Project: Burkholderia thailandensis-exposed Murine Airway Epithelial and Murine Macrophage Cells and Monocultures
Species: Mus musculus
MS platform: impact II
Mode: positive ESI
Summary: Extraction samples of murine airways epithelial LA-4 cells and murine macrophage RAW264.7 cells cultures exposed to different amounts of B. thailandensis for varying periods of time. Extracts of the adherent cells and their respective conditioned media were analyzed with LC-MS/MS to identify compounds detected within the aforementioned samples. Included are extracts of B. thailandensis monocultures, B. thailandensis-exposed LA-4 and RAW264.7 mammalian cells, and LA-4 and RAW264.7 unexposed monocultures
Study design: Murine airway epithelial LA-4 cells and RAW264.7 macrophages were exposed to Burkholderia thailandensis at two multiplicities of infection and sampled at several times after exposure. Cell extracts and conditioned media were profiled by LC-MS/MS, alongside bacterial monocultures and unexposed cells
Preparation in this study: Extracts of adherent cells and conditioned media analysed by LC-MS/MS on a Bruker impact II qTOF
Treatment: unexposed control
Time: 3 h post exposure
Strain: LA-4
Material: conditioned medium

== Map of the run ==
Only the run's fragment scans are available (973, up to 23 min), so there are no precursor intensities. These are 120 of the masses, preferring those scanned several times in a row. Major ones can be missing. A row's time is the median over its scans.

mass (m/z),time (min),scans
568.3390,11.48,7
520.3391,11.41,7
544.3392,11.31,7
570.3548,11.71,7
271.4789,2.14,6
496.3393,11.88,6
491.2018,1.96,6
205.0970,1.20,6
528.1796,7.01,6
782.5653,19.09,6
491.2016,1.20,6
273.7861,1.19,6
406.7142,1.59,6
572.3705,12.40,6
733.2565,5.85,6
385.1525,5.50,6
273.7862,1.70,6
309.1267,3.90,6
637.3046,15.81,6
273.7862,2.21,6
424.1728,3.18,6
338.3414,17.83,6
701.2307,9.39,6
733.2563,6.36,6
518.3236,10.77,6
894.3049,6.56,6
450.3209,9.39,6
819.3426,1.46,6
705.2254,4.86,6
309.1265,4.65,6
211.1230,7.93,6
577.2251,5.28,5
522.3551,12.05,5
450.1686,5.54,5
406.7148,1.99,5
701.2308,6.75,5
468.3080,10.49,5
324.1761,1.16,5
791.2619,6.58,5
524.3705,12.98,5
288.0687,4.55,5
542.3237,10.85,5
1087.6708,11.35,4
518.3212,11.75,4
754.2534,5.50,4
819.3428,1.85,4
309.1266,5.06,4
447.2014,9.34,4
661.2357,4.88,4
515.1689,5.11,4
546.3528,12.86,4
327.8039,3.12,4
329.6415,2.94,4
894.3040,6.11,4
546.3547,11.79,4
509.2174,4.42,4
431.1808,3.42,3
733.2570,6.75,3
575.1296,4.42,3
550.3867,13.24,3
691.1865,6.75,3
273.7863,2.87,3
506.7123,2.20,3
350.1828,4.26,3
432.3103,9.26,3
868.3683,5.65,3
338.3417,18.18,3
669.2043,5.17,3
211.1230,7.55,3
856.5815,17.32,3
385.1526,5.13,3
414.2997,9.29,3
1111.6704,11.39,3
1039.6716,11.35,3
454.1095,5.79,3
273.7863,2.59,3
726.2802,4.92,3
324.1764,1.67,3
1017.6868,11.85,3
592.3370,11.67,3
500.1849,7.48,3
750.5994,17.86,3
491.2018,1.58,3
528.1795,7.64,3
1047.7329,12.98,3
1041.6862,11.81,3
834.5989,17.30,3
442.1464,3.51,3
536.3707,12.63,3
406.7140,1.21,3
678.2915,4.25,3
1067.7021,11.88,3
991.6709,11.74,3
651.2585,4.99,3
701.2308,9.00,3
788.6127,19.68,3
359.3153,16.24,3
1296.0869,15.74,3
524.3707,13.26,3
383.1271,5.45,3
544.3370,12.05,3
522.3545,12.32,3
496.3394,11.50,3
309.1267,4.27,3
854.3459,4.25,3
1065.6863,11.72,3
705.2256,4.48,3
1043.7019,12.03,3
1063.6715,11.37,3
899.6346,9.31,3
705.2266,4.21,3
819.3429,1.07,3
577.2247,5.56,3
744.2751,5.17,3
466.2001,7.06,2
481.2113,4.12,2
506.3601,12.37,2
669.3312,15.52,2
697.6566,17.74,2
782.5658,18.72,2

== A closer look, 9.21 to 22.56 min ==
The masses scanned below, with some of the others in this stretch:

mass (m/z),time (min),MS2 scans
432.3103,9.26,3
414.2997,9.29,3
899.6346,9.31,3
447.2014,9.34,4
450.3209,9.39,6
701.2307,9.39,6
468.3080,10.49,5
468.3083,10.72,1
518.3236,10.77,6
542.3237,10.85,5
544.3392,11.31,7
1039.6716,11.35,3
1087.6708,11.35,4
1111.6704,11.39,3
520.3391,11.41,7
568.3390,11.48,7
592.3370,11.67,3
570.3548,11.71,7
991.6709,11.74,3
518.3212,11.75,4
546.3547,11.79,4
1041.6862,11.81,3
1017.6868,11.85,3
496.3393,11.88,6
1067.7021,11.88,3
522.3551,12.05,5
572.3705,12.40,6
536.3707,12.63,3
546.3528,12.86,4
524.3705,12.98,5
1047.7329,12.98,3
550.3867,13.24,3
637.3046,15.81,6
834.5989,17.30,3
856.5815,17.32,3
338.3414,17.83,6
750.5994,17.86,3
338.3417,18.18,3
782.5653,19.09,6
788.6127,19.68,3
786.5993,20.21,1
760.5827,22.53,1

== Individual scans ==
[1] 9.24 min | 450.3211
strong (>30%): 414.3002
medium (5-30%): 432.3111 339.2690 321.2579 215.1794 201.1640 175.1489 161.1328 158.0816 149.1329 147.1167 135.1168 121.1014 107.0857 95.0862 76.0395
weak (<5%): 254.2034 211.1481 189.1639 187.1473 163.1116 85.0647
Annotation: C26H43NO5, [M+H]+: Glycoursodeoxycholic acid or an isomer (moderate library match). C1(O)CCC2(C)C(C1)CC(O)C1C2CCC2(C)C(C(C)CCC(=O)NCC(=O)O)CCC12 Could also be glycodeoxycholic acid (CC(CCC(=O)NCC(=O)O)C1CCC2C3CCC4CC(O)CCC4(C)C3CC(O)C12C).
Assigned peaks:
  432.3111: C26H42NO4+ (loss of H2O)
  414.3002: C26H40NO3+ (loss of 2 H2O)
  339.2690: C24H35O+
  321.2579: C24H33+
  215.1794: C16H23+
  211.1481: C16H19+
  201.1640: C15H21+
  189.1639: C14H21+
  187.1473: C14H19+
  175.1489: C13H19+
  163.1116: C11H15O+
  161.1328: C12H17+
  158.0816: C7H12NO3+
  149.1329: C11H17+
  147.1167: C11H15+
  135.1168: C10H15+
  121.1014: C9H13+
  107.0857: C8H11+
  95.0862: C7H11+
  85.0647: C5H9O+
  76.0395: C2H6NO2+

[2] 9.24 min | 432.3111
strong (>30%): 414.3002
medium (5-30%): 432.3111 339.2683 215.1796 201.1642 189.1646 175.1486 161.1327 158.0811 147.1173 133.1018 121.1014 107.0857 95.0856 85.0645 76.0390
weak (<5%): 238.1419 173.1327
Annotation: Composition C26H42NO4+; not identified further. Possibly formed in the source.
Assigned peaks:
  432.3111: precursor
  414.3002: C26H40NO3+ (loss of H2O)
  339.2683: C24H35O+ (loss of C2H7NO3)
  215.1796: C16H23+
  201.1642: C15H21+
  189.1646: C14H21+
  175.1486: C13H19+
  173.1327: C13H17+
  161.1327: C12H17+
  158.0811: C7H12NO3+
  147.1173: C11H15+
  133.1018: C10H13+
  121.1014: C9H13+
  107.0857: C8H11+
  95.0856: C7H11+
  85.0645: C5H9O+
  76.0390: C2H6NO2+

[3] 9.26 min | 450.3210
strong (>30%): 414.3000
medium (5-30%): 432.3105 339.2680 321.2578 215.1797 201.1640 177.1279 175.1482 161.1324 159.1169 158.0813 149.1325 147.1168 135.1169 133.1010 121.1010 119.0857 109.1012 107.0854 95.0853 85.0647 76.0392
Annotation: Glycoursodeoxycholic acid, C26H43NO5, [M+H]+, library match (level 2). SMILES CC(CCC(=O)NCC(=O)O)C1CCC2C3C(O)CC4CC(O)CCC4(C)C3CCC12C Ambiguous: glycodeoxycholic acid (CC(CCC(=O)NCC(=O)O)C1CCC2C3CCC4CC(O)CCC4(C)C3CC(O)C12C) fits too.
Assigned peaks:
  432.3105: C26H42NO4+ (loss of H2O)
  414.3000: C26H40NO3+ (loss of 2 H2O)
  339.2680: C24H35O+
  321.2578: C24H33+
  215.1797: C16H23+
  201.1640: C15H21+
  177.1279: C12H17O+
  175.1482: C13H19+
  161.1324: C12H17+
  159.1169: C12H15+
  158.0813: C7H12NO3+
  149.1325: C11H17+
  147.1168: C11H15+
  135.1169: C10H15+
  133.1010: C10H13+
  121.1010: C9H13+
  119.0857: C9H11+
  109.1012: C8H13+
  107.0854: C8H11+
  95.0853: C7H11+
  85.0647: C5H9O+
  76.0392: C2H6NO2+

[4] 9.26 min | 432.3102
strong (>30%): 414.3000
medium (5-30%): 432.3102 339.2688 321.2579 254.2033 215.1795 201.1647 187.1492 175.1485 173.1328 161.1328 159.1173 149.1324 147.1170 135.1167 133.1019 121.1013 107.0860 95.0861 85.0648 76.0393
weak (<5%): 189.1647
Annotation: Composition C26H42NO4+; not identified further. Possibly formed in the source.
Assigned peaks:
  432.3102: precursor
  414.3000: C26H40NO3+ (loss of H2O)
  339.2688: C24H35O+ (loss of C2H7NO3)
  321.2579: C24H33+
  215.1795: C16H23+
  201.1647: C15H21+
  189.1647: C14H21+
  187.1492: C14H19+
  175.1485: C13H19+
  173.1328: C13H17+
  161.1328: C12H17+
  159.1173: C12H15+
  149.1324: C11H17+
  147.1170: C11H15+
  135.1167: C10H15+
  133.1019: C10H13+
  121.1013: C9H13+
  107.0860: C8H11+
  95.0861: C7H11+
  85.0648: C5H9O+
  76.0393: C2H6NO2+

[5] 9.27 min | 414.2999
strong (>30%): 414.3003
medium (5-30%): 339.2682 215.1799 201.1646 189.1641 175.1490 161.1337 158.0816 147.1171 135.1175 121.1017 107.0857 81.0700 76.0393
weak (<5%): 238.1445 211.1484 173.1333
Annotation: Composition C26H40NO3+; not identified further. Possibly formed in the source.
Assigned peaks:
  414.3003: precursor
  339.2682: C24H35O+ (loss of C2H5NO2)
  238.1445: C13H20NO3+
  215.1799: C16H23+
  211.1484: C16H19+
  201.1646: C15H21+
  189.1641: C14H21+
  175.1490: C13H19+
  173.1333: C13H17+
  158.0816: C7H12NO3+
  147.1171: C11H15+
  135.1175: C10H15+
  121.1017: C9H13+
  107.0857: C8H11+
  81.0700: C6H9+
  76.0393: C2H6NO2+

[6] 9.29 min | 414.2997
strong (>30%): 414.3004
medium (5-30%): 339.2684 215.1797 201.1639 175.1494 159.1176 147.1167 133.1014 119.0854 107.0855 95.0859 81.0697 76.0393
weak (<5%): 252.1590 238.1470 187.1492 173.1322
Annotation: Composition C26H40NO3+; not identified further. Possibly formed in the source.
Assigned peaks:
  414.3004: precursor
  339.2684: C24H35O+ (loss of C2H5NO2)
  252.1590: C14H22NO3+
  215.1797: C16H23+
  201.1639: C15H21+
  187.1492: C14H19+
  173.1322: C13H17+
  159.1176: C12H15+
  147.1167: C11H15+
  133.1014: C10H13+
  119.0854: C9H11+
  107.0855: C8H11+
  95.0859: C7H11+
  81.0697: C6H9+
  76.0393: C2H6NO2+

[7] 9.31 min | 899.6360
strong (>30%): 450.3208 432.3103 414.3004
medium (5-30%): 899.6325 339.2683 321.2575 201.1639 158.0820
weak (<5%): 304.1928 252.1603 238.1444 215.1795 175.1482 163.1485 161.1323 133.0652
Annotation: Elutes with scan 3, and together they fit one molecule, C26H43NO5, as [M+H]+ there and [2M+H]+ here. The ion is then C52H87N2O10+.
Assigned peaks:
  899.6325: precursor
  450.3208: C26H44NO5+
  432.3103: C26H42NO4+
  414.3004: C26H40NO3+
  339.2683: C24H35O+
  321.2575: C24H33+
  201.1639: C15H21+
  158.0820: C7H12NO3+
  133.0652: C9H9O+

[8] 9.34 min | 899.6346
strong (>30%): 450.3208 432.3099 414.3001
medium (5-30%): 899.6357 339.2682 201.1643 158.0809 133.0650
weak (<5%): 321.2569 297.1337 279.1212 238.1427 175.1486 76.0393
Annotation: Elutes with scan 3, and the two masses fit one molecule, C26H43NO5, as [M+H]+ there and [2M+H]+ here. So this ion is probably C52H87N2O10+.
Assigned peaks:
  899.6357: precursor
  450.3208: C26H44NO5+
  432.3099: C26H42NO4+
  414.3001: C26H40NO3+
  339.2682: C24H35O+
  201.1643: C15H21+
  175.1486: C13H19+
  158.0809: C7H12NO3+
  133.0650: C9H9O+

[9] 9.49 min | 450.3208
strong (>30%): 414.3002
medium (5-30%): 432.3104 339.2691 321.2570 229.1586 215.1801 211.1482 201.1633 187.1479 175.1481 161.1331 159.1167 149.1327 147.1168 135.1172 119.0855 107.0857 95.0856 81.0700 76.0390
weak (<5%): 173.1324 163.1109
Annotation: C26H43NO5, [M+H]+: Glycoursodeoxycholic acid or an isomer (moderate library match). CC(CCC(=O)NCC(=O)O)C1CCC2C3C(O)CC4CC(O)CCC4(C)C3CCC12C The isomer glycodeoxycholic acid (CC(CCC(=O)NCC(=O)O)C1CCC2C3CCC4CC(O)CCC4(C)C3CC(O)C12C) fits about as well.
Assigned peaks:
  432.3104: C26H42NO4+ (loss of H2O)
  414.3002: C26H40NO3+ (loss of 2 H2O)
  339.2691: C24H35O+
  321.2570: C24H33+
  229.1586: C16H21O+
  215.1801: C16H23+
  211.1482: C16H19+
  201.1633: C15H21+
  187.1479: C14H19+
  175.1481: C13H19+
  173.1324: C13H17+
  163.1109: C11H15O+
  161.1331: C12H17+
  159.1167: C12H15+
  149.1327: C11H17+
  147.1168: C11H15+
  135.1172: C10H15+
  119.0855: C9H11+
  107.0857: C8H11+
  95.0856: C7H11+
  81.0700: C6H9+
  76.0390: C2H6NO2+

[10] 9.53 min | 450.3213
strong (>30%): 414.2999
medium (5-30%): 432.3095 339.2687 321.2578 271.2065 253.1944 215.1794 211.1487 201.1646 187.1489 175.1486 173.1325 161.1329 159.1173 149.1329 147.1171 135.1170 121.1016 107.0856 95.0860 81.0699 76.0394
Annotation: Formula C26H43NO5, ion [M+H]+. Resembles Glycoursodeoxycholic acid (C12CCC(C(C)CCC(=O)NCC(=O)O)C1(C)CCC1C2C(O)CC2CC(O)CCC21C) but not peak for peak; possibly an isomer. Could also be glycodeoxycholic acid (CC(CCC(=O)NCC(=O)O)C1CCC2C3CCC4CC(O)CCC4(C)C3CC(O)C12C).
Assigned peaks:
  414.2999: C26H40NO3+ (loss of 2 H2O)
  339.2687: C24H35O+
  321.2578: C24H33+
  215.1794: C16H23+
  211.1487: C16H19+
  201.1646: C15H21+
  187.1489: C14H19+
  175.1486: C13H19+
  173.1325: C13H17+
  161.1329: C12H17+
  159.1173: C12H15+
  149.1329: C11H17+
  147.1171: C11H15+
  135.1170: C10H15+
  121.1016: C9H13+
  107.0856: C8H11+
  95.0860: C7H11+
  81.0699: C6H9+
  76.0394: C2H6NO2+

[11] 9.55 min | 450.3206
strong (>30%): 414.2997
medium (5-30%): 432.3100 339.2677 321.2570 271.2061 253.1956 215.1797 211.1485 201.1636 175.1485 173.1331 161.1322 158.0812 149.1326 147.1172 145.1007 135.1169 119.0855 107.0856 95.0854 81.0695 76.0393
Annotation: C26H43NO5, [M+H]+: Glycoursodeoxycholic acid or an isomer (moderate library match). CC(CCC(=O)NCC(=O)O)C1CCC2C3C(O)CC4CC(O)CCC4(C)C3CCC12C Could also be glycodeoxycholic acid (CC(CCC(=O)NCC(=O)O)C1CCC2C3CCC4CC(O)CCC4(C)C3CC(O)C12C).
Assigned peaks:
  432.3100: C26H42NO4+ (loss of H2O)
  414.2997: C26H40NO3+ (loss of 2 H2O)
  339.2677: C24H35O+
  321.2570: C24H33+
  215.1797: C16H23+
  211.1485: C16H19+
  201.1636: C15H21+
  175.1485: C13H19+
  173.1331: C13H17+
  161.1322: C12H17+
  158.0812: C7H12NO3+
  149.1326: C11H17+
  147.1172: C11H15+
  145.1007: C11H13+
  135.1169: C10H15+
  119.0855: C9H11+
  107.0856: C8H11+
  95.0854: C7H11+
  81.0695: C6H9+
  76.0393: C2H6NO2+

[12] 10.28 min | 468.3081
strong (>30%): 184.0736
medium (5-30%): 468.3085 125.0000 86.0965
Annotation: Composition C22H47NO7P+; not identified further.
Assigned peaks:
  468.3085: precursor
  184.0736: C5H15NO4P+
  125.0000: C2H6O4P+
  86.0965: C5H12N+

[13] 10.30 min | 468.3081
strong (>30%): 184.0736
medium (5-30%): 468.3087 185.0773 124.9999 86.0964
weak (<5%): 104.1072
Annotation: Composition C22H47NO7P+; not identified further.
Assigned peaks:
  468.3087: precursor
  184.0736: C5H15NO4P+
  124.9999: C2H6O4P+
  86.0964: C5H12N+

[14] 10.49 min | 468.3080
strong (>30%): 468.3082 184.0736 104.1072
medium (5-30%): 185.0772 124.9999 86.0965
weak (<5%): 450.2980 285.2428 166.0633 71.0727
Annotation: [M+H]+ of LPC 14:0, C22H46NO7P (rule-based lipid annotation).
Assigned peaks:
  468.3082: precursor
  184.0736: C5H15NO4P+
  166.0633: C5H13NO3P+
  124.9999: C2H6O4P+
  104.1072: C5H14NO+
  86.0965: C5H12N+

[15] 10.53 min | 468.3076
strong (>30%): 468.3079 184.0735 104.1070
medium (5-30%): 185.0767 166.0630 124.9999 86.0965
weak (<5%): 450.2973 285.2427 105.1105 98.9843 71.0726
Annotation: Level 3: LPC 14:0 | C22H46NO7P | [M+H]+.
Assigned peaks:
  468.3079: precursor
  285.2427: C17H33O3+
  184.0735: C5H15NO4P+
  166.0630: C5H13NO3P+
  124.9999: C2H6O4P+
  104.1070: C5H14NO+
  86.0965: C5H12N+

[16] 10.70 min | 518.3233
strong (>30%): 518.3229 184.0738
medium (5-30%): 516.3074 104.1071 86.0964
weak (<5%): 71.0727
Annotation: Level 3: LPC 18:3 | C26H48NO7P | [M+H]+.
Assigned peaks:
  518.3229: precursor
  184.0738: C5H15NO4P+
  104.1071: C5H14NO+
  86.0964: C5H12N+

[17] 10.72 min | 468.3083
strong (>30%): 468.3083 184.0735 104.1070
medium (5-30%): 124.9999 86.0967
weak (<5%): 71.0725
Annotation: LPC 14:0, C22H46NO7P, [M+H]+; lysophosphatidylcholine by its class-specific fragments.
Assigned peaks:
  468.3083: precursor
  184.0735: C5H15NO4P+
  124.9999: C2H6O4P+
  104.1070: C5H14NO+
  86.0967: C5H12N+

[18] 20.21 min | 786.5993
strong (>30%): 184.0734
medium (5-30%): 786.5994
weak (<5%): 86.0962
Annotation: Composition C44H85NO8P+; not identified further. Class: Glycerophospholipids.
Assigned peaks:
  786.5994: precursor
  184.0734: C5H15NO4P+

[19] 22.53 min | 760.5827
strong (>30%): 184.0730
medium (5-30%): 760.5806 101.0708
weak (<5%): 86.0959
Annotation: C42H83NO8P+; most likely C42H82NO8P as [M+H]+. No structure assigned.
Assigned peaks:
  760.5806: precursor
  184.0730: C5H15NO4P+

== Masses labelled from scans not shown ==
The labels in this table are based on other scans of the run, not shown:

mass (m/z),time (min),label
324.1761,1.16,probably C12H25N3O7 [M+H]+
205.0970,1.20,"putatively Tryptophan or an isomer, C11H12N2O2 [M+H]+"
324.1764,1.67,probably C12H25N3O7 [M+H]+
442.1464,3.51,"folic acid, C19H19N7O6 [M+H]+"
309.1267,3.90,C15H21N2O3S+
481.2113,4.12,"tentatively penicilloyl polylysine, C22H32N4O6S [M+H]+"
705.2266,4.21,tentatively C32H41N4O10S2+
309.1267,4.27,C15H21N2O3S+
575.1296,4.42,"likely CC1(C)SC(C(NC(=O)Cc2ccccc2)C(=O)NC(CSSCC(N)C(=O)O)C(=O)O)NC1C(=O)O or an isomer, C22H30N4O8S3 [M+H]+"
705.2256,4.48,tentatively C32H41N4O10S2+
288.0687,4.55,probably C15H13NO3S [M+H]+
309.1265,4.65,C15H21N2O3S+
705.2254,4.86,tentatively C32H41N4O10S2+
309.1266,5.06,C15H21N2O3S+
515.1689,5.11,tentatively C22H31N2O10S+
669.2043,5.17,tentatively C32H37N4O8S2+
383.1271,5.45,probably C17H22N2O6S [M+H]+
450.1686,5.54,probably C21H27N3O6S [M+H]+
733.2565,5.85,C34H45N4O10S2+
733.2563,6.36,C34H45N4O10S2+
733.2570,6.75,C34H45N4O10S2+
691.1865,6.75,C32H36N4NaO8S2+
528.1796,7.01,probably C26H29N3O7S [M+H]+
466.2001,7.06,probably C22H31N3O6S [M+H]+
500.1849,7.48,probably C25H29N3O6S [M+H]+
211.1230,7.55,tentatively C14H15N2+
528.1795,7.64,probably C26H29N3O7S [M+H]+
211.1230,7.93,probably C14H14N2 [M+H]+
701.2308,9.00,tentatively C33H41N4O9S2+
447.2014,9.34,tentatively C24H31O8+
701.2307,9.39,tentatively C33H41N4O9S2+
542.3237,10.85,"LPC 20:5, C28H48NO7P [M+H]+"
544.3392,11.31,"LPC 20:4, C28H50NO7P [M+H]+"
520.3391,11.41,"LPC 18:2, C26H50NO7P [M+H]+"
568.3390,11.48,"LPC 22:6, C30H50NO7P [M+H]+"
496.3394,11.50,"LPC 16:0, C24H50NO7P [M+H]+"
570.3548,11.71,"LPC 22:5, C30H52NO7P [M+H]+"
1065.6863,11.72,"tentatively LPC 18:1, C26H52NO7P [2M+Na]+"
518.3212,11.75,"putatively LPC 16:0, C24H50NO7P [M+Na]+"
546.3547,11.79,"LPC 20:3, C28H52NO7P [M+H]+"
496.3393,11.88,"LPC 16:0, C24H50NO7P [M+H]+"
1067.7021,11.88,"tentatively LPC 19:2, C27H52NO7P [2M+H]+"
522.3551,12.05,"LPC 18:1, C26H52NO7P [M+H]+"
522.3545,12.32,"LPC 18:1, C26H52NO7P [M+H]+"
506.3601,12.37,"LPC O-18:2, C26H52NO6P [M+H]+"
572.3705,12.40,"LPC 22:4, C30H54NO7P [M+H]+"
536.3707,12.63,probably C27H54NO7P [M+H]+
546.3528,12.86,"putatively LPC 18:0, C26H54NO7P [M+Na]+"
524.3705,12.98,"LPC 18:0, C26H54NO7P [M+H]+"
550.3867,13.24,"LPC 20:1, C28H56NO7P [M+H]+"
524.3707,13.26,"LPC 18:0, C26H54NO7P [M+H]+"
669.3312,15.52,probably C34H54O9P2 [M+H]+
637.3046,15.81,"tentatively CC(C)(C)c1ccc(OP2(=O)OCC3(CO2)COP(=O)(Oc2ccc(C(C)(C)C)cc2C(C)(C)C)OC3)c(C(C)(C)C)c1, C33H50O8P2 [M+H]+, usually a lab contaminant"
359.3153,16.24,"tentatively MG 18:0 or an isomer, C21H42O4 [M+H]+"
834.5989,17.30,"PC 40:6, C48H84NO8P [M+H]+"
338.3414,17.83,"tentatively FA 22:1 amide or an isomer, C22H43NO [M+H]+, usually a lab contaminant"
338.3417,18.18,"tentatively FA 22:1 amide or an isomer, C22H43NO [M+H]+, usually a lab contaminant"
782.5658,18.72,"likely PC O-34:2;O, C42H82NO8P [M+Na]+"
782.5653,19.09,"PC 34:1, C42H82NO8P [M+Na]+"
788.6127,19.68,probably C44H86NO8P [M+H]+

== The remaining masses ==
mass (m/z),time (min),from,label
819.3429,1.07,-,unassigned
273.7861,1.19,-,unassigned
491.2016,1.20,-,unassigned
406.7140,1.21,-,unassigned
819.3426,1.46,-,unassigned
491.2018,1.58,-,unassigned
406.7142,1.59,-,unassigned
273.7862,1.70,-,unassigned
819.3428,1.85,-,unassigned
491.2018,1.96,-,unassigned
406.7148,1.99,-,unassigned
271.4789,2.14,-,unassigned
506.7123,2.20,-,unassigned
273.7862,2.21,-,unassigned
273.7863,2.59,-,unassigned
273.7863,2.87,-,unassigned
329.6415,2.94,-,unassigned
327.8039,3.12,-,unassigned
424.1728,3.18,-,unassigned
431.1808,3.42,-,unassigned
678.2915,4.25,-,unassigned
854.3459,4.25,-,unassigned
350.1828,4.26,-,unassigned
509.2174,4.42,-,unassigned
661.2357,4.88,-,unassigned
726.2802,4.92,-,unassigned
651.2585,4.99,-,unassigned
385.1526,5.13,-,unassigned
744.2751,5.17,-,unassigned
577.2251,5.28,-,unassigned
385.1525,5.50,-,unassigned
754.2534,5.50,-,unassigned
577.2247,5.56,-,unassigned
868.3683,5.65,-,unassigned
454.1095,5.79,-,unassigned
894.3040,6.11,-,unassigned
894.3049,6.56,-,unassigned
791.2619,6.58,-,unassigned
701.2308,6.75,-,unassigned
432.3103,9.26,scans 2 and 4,C26H42NO4+
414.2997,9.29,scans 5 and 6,C26H40NO3+
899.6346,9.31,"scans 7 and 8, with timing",probably [2M+H]+ of the molecule that gives 450.3209 (putatively Glycoursodeoxycholic acid or an isomer)
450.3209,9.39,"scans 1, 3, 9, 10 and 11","putatively Glycoursodeoxycholic acid or an isomer, C26H43NO5 [M+H]+"
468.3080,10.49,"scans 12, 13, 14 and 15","LPC 14:0, C22H46NO7P [M+H]+"
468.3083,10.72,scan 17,"LPC 14:0, C22H46NO7P [M+H]+"
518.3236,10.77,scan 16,"LPC 18:3, C26H48NO7P [M+H]+"
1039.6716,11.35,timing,probably [2M+H]+ of the molecule that gives 520.3391 (LPC 18:2)
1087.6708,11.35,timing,probably [2M+H]+ of the molecule that gives 544.3392 (LPC 20:4)
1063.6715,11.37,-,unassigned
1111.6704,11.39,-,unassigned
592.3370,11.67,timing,probably [M+Na]+ of the molecule that gives 570.3548 (LPC 22:5)
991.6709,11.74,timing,probably [2M+H]+ of the molecule that gives 518.3212 (putatively LPC 16:0)
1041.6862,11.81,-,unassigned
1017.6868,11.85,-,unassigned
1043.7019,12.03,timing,probably [2M+H]+ of the molecule that gives 522.3551 (LPC 18:1)
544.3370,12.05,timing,probably [M+Na]+ of the molecule that gives 522.3551 (LPC 18:1)
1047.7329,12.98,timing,probably [2M+H]+ of the molecule that gives 524.3705 (LPC 18:0)
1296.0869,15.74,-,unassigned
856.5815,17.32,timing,probably [M+Na]+ of the molecule that gives 834.5989 (PC 40:6)
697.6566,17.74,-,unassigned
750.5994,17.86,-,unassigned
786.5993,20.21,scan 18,C44H85NO8P+
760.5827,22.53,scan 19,probably C42H82NO8P [M+H]+

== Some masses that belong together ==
- At 9.39 min, 2 masses probably come from one molecule, putatively Glycoursodeoxycholic acid or an isomer (C26H43NO5): 450.3209 [M+H]+ and 899.6346 [2M+H]+.
- At 11.31 min, 2 masses probably come from one molecule, LPC 20:4 (C28H50NO7P): 544.3392 [M+H]+ and 1087.6708 [2M+H]+.
- At 11.41 min, 2 masses probably come from one molecule, LPC 18:2 (C26H50NO7P): 520.3391 [M+H]+ and 1039.6716 [2M+H]+.
- At 11.71 min, 2 masses probably come from one molecule, LPC 22:5 (C30H52NO7P): 570.3548 [M+H]+ and 592.3370 [M+Na]+.
- At 11.75 min, 2 masses probably come from one molecule, putatively LPC 16:0 (C24H50NO7P): 518.3212 [M+Na]+ and 991.6709 [2M+H]+.
- At 12.05 min, 3 masses probably come from one molecule, LPC 18:1 (C26H52NO7P): 522.3551 [M+H]+, 544.3370 [M+Na]+ and 1043.7019 [2M+H]+.
- At 12.98 min, 2 masses probably come from one molecule, LPC 18:0 (C26H54NO7P): 524.3705 [M+H]+ and 1047.7329 [2M+H]+.
- At 17.30 min, 2 masses probably come from one molecule, PC 40:6 (C48H84NO8P): 834.5989 [M+H]+ and 856.5815 [M+Na]+.